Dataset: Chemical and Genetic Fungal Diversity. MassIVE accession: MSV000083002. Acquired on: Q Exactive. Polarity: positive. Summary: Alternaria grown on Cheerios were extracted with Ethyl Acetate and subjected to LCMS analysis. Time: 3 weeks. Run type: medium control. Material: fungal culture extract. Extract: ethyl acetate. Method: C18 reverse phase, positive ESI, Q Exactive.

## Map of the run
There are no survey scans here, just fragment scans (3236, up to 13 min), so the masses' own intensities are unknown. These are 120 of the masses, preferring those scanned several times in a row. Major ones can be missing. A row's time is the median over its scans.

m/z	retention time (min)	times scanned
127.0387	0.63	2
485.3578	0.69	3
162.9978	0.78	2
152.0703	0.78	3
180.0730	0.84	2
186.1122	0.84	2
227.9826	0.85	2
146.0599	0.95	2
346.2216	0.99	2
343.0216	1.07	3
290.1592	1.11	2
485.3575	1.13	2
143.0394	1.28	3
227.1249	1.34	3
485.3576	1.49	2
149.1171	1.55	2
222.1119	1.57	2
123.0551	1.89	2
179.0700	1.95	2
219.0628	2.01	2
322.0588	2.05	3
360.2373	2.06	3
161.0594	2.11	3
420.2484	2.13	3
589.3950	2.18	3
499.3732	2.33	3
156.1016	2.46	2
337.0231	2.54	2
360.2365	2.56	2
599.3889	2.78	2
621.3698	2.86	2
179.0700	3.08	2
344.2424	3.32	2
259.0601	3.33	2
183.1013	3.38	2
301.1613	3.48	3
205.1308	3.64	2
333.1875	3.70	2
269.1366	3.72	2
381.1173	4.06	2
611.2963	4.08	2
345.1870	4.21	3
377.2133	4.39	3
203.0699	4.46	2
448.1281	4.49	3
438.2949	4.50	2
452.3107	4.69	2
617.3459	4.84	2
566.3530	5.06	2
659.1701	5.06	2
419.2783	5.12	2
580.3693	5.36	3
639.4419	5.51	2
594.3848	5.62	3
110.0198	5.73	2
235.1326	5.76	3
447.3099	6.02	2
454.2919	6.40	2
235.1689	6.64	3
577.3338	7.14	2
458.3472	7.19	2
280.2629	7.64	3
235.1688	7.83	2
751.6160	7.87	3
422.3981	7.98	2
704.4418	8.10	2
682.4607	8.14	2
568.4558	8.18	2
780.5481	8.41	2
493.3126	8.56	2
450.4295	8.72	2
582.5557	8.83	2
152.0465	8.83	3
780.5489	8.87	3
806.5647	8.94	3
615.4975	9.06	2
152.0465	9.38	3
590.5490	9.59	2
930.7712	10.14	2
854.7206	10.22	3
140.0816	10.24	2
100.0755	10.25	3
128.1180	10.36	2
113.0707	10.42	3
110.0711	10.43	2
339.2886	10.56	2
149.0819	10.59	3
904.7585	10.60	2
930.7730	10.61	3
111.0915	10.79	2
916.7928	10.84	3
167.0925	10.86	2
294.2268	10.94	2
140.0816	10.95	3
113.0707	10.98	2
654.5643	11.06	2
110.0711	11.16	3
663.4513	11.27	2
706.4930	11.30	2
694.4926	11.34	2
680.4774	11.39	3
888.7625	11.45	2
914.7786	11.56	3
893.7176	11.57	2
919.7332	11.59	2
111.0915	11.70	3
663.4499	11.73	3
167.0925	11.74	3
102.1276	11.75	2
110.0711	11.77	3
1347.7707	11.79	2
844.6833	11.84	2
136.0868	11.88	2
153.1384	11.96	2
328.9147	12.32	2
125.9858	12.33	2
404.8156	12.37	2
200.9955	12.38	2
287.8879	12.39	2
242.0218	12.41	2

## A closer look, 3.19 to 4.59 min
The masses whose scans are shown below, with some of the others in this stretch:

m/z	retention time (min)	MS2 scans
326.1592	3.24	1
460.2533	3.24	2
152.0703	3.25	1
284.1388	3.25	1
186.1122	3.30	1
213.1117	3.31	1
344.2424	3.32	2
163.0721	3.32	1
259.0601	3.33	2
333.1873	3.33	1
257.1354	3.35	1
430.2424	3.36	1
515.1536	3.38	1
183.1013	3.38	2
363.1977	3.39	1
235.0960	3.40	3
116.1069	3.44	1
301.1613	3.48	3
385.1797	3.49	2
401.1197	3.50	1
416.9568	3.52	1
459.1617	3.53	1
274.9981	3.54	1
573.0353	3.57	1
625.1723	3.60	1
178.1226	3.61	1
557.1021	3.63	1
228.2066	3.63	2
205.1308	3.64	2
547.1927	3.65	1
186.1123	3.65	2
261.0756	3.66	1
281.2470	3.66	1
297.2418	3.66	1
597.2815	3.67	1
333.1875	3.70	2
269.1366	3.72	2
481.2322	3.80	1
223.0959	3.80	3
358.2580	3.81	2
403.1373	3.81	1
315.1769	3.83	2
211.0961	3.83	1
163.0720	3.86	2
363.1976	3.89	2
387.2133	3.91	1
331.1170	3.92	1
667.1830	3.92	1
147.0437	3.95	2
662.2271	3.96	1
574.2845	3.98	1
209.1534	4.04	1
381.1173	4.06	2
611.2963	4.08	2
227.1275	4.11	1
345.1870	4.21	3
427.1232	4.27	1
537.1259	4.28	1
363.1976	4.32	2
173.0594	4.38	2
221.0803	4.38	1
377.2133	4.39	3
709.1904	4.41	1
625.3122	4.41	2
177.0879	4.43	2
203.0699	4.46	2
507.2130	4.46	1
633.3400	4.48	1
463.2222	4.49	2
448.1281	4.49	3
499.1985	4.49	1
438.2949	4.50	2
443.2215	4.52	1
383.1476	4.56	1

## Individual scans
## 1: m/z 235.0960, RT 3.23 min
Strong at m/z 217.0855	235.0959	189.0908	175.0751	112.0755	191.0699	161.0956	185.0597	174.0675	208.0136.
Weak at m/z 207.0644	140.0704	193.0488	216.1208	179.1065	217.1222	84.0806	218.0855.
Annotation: Assigned ions: 217.0855 C13H13O3+, 189.0908 C12H13O2+. C13H15O4+; most likely C13H14O4 as [M+H]+. No structure assigned.

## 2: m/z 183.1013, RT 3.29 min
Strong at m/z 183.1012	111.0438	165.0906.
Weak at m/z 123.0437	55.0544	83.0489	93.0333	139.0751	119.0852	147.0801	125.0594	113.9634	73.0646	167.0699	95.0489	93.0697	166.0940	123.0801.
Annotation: Assigned product ions: 165.0906 C10H13O2+, 123.0437 C7H7O2+, 111.0438 C6H7O2+, 93.0333 C6H5O+, 83.0489 C5H7O+, 55.0544 C4H7+. C10H15O3+; most likely C10H14O3 as [M+H]+. No structure assigned.

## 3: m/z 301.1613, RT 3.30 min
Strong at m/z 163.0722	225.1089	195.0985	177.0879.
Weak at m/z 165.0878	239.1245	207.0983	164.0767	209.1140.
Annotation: Peaks explained: 225.1089 C8H13N6O2+, 163.0722 C6H7N6+. C11H21N6O4+; most likely C11H20N6O4 as [M+H]+. No structure assigned.
Possible structures (probability):
COCNc1nc(N(CO)COC)nc(N(CO)COC)n1 as [M+H-H2O]+ 18%
COCNc1nc(NC(C)=O)nc(N(COC)COC)n1 as [M+H]+ 7%
COCN(CO)c1nc(NCO)nc(N(COC)COC)n1 as [M+H-H2O]+ 6%
COCNc1nc(N(C)COC)nc(N(C=O)COC)n1 as [M+H]+ 4%
none of these 65%

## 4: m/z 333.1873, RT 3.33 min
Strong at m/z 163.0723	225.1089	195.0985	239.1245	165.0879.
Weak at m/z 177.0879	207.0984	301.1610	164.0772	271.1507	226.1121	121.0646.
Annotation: Peaks explained: 239.1245 C9H15N6O2+, 163.0723 C6H7N6+. C12H25N6O5+; most likely C12H24N6O5 as [M+H]+. No structure assigned.
Possible structures for C12H24N6O5 [M+H]+ (probability):
COCN(COC)c1nc(NCO)nc(N(COC)COC)n1 47%
COCNc1nc(N(CO)COC)nc(N(COC)COC)n1 30%
none of these 23%

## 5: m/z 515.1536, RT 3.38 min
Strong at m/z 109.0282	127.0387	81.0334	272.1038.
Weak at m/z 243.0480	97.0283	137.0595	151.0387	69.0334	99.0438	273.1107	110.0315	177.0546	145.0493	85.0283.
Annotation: Fragments: 127.0387 C6H7O3+, 109.0282 C6H5O2+. Level 4: C26H27O11+.

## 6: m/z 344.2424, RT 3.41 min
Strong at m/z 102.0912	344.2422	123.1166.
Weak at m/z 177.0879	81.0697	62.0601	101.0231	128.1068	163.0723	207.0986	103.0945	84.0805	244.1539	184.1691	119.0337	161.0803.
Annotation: Fragments: 123.1166 C9H15+, 102.0912 C5H12NO+, 81.0697 C6H9+. C18H34NO5+; most likely C18H33NO5 as [M+H]+. No structure assigned. Class: Fatty Acyls.
Possible structures for C18H33NO5 [M+H]+ (probability):
CCCOC(=O)CCC(=O)OC1CC(C)(C)N(CCO)C(C)(C)C1 (in silico) 7%
CC(C)OC(=O)CCC(=O)OC1CC(C)(C)N(CCO)C(C)(C)C1 (in silico) 4%
none of these 89%

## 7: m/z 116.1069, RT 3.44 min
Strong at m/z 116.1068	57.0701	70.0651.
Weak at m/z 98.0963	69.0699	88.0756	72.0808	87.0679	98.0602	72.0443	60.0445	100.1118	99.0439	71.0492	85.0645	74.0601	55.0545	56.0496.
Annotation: Assigned product ions: 98.0963 C6H12N+, 70.0651 C4H8N+, 57.0701 C4H9+. Ion formula C6H14NO+; adduct and structure open.

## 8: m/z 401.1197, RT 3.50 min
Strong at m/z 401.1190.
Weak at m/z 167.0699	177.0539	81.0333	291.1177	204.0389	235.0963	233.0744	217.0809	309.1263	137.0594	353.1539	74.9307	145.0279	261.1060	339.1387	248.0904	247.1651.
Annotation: Fragment formulas: 235.0963 C13H15O4+, 177.0539 C10H9O3+, 167.0699 C9H11O3+, 145.0279 C9H5O2+, 137.0594 C8H9O2+, 81.0333 C5H5O+. C19H22NaO8+; most likely C19H22O8 as [M+Na]+. No structure assigned.
Possible structures for C19H22O8 [M+Na]+ (probability):
COc1cc(C(O)C(CO)Oc2c(OC)cc(C=O)cc2OC)ccc1O 11%
COC(=O)c1ccc(OC(CO)C(O)c2ccc(O)c(OC)c2)c(OC)c1 9%
none of these 80%

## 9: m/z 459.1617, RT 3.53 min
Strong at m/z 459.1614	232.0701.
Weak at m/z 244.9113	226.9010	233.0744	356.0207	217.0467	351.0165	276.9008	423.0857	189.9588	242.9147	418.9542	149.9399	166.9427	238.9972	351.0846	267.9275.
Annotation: C22H28NaO9+; most likely C22H28O9 as [M+Na]+. No structure assigned.
Possible structures for C22H28O9 [M+Na]+ (probability):
COc1cc(C(O)C(CO)Oc2c(OC)cc(C=CCO)cc2OC)cc(OC)c1O 48%
none of these 52%

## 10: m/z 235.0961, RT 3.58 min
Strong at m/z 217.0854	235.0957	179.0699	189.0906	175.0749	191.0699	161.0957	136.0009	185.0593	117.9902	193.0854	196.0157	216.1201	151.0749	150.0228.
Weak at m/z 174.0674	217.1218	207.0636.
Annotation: Ion formula C13H15O4+; adduct and structure open.

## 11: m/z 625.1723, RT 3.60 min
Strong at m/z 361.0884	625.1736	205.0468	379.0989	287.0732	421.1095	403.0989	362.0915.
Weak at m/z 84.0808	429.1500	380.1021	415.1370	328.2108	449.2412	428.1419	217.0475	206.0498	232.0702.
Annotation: Fragment formulas: 421.1095 C18H22NaO10+, 403.0989 C18H20NaO9+, 379.0989 C16H20NaO9+, 361.0884 C16H18NaO8+, 287.0732 C10H16NaO8+, 205.0468 C9H10NaO4+. C26H34NaO16+; most likely C26H34O16 as [M+Na]+. No structure assigned. Class: Cinnamic acids and derivatives.

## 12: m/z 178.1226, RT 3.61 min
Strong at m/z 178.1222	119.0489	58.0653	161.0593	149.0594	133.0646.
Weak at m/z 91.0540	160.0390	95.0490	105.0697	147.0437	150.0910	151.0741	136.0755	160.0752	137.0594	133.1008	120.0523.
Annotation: Assigned ions: 133.0646 C9H9O+, 119.0489 C8H7O+, 105.0697 C8H9+, 95.0490 C6H7O+, 91.0540 C7H7+, 58.0653 C3H8N+. Ion formula C11H16NO+; adduct and structure open.
Possible structures for C11H16NO [M]+ (probability):
(2-formylphenyl)methyl-trimethylazanium, C[N+](C)(C)Cc1ccccc1C=O 25%
trimethyl(phenacyl)azanium, C[N+](C)(C)CC(=O)c1ccccc1 4%
(3-formylphenyl)methyl-trimethylazanium, C[N+](C)(C)Cc1cccc(C=O)c1 3%
none of these 68%

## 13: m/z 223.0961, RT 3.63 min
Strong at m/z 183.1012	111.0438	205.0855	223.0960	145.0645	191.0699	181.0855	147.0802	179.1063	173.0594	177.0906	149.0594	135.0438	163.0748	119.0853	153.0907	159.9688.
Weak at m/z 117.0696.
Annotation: Ion formula C12H15O4+; adduct and structure open.

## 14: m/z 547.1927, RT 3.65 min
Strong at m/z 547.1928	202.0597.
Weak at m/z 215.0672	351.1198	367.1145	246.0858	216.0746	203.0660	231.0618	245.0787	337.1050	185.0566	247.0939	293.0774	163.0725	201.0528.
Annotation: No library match. No formula scored well.

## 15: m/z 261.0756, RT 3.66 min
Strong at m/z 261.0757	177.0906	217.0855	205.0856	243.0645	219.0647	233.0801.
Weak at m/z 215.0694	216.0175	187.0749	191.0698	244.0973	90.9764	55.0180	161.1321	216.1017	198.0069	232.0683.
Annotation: Assigned product ions: 217.0855 C13H13O3+, 177.0906 C11H13O2+. C14H13O5+ fits the precursor's mass; [M+H]+ of C14H12O5. Structure not assigned.

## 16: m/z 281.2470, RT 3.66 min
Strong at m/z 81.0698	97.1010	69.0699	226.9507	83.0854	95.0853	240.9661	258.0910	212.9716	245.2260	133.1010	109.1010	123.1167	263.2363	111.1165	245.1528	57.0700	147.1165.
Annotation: Assigned product ions: 97.1010 C7H13+, 83.0854 C6H11+, 81.0698 C6H9+, 69.0699 C5H9+. Ion formula C18H33O2+; adduct and structure open.

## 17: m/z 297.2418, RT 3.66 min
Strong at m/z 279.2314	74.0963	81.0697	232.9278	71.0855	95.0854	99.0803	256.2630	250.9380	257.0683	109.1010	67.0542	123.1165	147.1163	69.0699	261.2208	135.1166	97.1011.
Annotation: Assigned product ions: 279.2314 C18H31O2+, 109.1010 C8H13+, 99.0803 C6H11O+, 95.0854 C7H11+, 81.0697 C6H9+, 71.0855 C5H11+. Ion formula C18H33O3+; adduct and structure open.

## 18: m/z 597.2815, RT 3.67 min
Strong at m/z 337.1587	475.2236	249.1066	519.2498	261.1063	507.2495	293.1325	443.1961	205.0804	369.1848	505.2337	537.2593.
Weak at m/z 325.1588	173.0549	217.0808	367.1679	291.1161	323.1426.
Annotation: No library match. No formula scored well. Neutral losses: C2H4O2 to 537.2593. Low-mass fragments fit 173.0549 C6H9N2O4+.

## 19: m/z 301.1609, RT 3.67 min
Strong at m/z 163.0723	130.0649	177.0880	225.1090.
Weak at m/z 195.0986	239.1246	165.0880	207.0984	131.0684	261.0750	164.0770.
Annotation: Assigned product ions: 225.1090 C8H13N6O2+, 163.0723 C6H7N6+. C11H21N6O4+; most likely C11H20N6O4 as [M+H]+. No structure assigned.
Possible structures (probability):
COCNc1nc(N(CO)COC)nc(N(CO)COC)n1 as [M+H-H2O]+ 18%
COCNc1nc(NC(C)=O)nc(N(COC)COC)n1 as [M+H]+ 7%
COCN(CO)c1nc(NCO)nc(N(COC)COC)n1 as [M+H-H2O]+ 6%
COCNc1nc(N(C)COC)nc(N(C=O)COC)n1 as [M+H]+ 4%
none of these 65%

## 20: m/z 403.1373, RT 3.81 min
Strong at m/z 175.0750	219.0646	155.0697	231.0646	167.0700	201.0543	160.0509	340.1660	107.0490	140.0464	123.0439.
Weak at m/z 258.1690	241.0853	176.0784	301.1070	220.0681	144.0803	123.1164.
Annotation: Fragment formulas: 219.0646 C12H11O4+, 175.0750 C11H11O2+, 155.0697 C8H11O3+. C21H23O8+; most likely C21H22O8 as [M+H]+. No structure assigned.

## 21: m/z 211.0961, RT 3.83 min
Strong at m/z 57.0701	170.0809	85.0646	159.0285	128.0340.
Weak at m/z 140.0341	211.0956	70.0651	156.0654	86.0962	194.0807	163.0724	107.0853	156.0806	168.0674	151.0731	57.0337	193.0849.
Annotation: Assigned ions: 107.0853 C8H11+, 85.0646 C5H9O+, 57.0701 C4H9+. Ion formula probably C11H15O4+.

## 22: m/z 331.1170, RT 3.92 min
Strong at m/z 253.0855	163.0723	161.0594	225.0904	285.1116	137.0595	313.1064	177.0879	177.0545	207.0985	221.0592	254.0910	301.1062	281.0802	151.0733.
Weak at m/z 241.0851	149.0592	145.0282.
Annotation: Assigned product ions: 253.0855 C16H13O3+, 161.0594 C10H9O2+. C18H19O6+; most likely C18H18O6 as [M+H]+. No structure assigned.
Possible structures for C18H18O6 [M+H]+ (probability):
Ficusal, COc1cc(C2Oc3c(OC)cc(C=O)cc3C2CO)ccc1O 34%
COc1cc(O)cc(C2Oc3c(OC)cc(C=O)cc3C2CO)c1 5%
3,4-bis(4-hydroxy-3-methoxyphenyl)oxolan-2-one, COc1cc(C2COC(=O)C2c2ccc(O)c(OC)c2)ccc1O 5%
none of these 56%

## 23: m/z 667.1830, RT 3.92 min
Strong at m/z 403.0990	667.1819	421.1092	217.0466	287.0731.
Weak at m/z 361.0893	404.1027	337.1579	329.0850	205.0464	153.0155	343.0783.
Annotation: Assigned ions: 421.1092 C18H22NaO10+, 403.0990 C18H20NaO9+. Tentatively COc1cc(C=CC(=O)OC2C(O)C(CO)OC2(COC(C)=O)OC2OC(COC(C)=O)C(O)C(O)C2OC(C)=O)ccc1O or a related isomer (C28H36O17, [M+Na]+). Class: Carboxylic acids and derivatives.

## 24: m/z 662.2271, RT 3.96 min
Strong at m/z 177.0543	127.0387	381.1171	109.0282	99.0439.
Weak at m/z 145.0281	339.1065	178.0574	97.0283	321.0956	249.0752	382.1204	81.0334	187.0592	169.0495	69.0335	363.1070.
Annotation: Elutes with scan 23, and together they fit one molecule, C28H36O17, as [M+Na]+ there and [M+NH4]+ here. The ion is then C28H40NO17+.

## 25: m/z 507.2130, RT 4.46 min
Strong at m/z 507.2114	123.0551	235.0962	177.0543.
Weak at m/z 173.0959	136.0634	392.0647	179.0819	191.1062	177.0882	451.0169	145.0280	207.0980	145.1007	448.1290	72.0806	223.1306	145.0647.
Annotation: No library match. No formula scored well. Low-mass fragments fit 145.1007 C11H13+, 123.0551 C6H7N2O+, 72.0806 C4H10N+.

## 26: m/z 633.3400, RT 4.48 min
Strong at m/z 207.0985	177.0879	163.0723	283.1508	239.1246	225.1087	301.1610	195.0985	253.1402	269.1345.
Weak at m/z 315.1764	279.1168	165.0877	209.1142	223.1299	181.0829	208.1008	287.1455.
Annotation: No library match. Ranked ion formulas (unconfirmed): C36H50NaO8+, score 0.09.

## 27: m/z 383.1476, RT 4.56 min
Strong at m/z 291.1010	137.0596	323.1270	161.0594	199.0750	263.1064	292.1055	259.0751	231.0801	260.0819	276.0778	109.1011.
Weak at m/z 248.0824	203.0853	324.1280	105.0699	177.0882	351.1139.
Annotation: Assigned product ions: 323.1270 C20H19O4+, 291.1010 C19H15O3+, 263.1064 C18H15O2+, 199.0750 C13H11O2+, 161.0594 C10H9O2+, 137.0596 C8H9O2+. Ion formula C22H23O6+; adduct and structure open.

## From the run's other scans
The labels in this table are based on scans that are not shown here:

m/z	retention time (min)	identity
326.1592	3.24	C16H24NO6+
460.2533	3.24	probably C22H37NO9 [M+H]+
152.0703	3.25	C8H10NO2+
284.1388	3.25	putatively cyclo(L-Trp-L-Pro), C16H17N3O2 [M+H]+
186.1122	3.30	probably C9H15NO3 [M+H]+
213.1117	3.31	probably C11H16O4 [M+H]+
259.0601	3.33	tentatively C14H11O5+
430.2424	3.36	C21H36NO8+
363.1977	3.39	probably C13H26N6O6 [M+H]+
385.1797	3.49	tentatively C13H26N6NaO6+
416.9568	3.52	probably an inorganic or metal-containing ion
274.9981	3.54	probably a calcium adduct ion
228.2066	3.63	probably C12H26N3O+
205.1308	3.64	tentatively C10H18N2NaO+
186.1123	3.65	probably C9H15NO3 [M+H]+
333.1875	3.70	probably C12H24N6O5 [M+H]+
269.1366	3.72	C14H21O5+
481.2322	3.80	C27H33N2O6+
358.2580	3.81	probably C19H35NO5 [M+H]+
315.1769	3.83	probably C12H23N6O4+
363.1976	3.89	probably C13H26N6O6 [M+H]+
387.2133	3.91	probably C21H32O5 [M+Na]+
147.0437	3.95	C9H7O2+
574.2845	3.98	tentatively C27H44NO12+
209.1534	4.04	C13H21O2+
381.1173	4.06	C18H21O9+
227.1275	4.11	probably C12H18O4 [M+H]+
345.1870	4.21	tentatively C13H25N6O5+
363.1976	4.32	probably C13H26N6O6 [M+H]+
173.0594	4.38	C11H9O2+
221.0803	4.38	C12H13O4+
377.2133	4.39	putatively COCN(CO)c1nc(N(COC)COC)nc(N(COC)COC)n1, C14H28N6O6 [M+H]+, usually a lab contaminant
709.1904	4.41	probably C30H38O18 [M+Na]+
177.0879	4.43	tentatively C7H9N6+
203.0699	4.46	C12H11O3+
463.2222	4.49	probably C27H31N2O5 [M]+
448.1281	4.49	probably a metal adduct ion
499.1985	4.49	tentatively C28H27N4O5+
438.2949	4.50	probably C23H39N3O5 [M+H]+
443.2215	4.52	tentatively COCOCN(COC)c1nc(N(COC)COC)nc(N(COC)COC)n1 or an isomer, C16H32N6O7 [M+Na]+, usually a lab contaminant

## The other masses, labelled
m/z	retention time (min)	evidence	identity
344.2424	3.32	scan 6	probably C18H33NO5 [M+H]+
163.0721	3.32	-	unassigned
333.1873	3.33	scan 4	probably C12H24N6O5 [M+H]+
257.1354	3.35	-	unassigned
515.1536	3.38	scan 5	C26H27O11+
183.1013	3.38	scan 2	probably C10H14O3 [M+H]+
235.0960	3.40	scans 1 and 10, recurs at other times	probably C13H14O4 [M+H]+ (perhaps background, or a peak's tail)
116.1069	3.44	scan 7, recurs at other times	C6H14NO+ (perhaps background, or a peak's tail)
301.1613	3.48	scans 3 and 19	probably C11H20N6O4 [M+H]+
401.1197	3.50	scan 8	probably C19H22O8 [M+Na]+
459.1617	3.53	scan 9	probably C22H28O9 [M+Na]+
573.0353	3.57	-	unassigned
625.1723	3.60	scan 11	probably C26H34O16 [M+Na]+
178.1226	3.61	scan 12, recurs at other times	C11H16NO+ (perhaps background, or a peak's tail)
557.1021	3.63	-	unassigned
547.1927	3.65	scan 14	unassigned
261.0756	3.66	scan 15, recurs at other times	probably C14H12O5 [M+H]+ (perhaps background, or a peak's tail)
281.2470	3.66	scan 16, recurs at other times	C18H33O2+ (perhaps background, or a peak's tail)
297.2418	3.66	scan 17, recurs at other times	C18H33O3+ (perhaps background, or a peak's tail)
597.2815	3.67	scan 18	unassigned
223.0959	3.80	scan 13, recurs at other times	C12H15O4+ (perhaps background, or a peak's tail)
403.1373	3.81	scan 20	probably C21H22O8 [M+H]+
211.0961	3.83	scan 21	tentatively C11H15O4+
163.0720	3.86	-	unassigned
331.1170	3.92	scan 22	probably C18H18O6 [M+H]+
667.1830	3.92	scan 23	tentatively COc1cc(C=CC(=O)OC2C(O)C(CO)OC2(COC(C)=O)OC2OC(COC(C)=O)C(O)C(O)C2OC(C)=O)ccc1O or an isomer, C28H36O17 [M+Na]+
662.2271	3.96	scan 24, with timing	probably [M+NH4]+ of the molecule that gives 667.1830 (C28H36O17)
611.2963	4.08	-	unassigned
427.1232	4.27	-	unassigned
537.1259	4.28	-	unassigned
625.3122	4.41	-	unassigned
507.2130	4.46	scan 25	unassigned
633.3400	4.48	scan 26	unassigned
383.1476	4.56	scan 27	C22H23O6+

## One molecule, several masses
- At 3.92 min, 2 masses probably come from one molecule, tentatively COc1cc(C=CC(=O)OC2C(O)C(CO)OC2(COC(C)=O)OC2OC(COC(C)=O)C(O)C(O)C2OC(C)=O)ccc1O or an isomer (C28H36O17): 667.1830 [M+Na]+ and 662.2271 [M+NH4]+.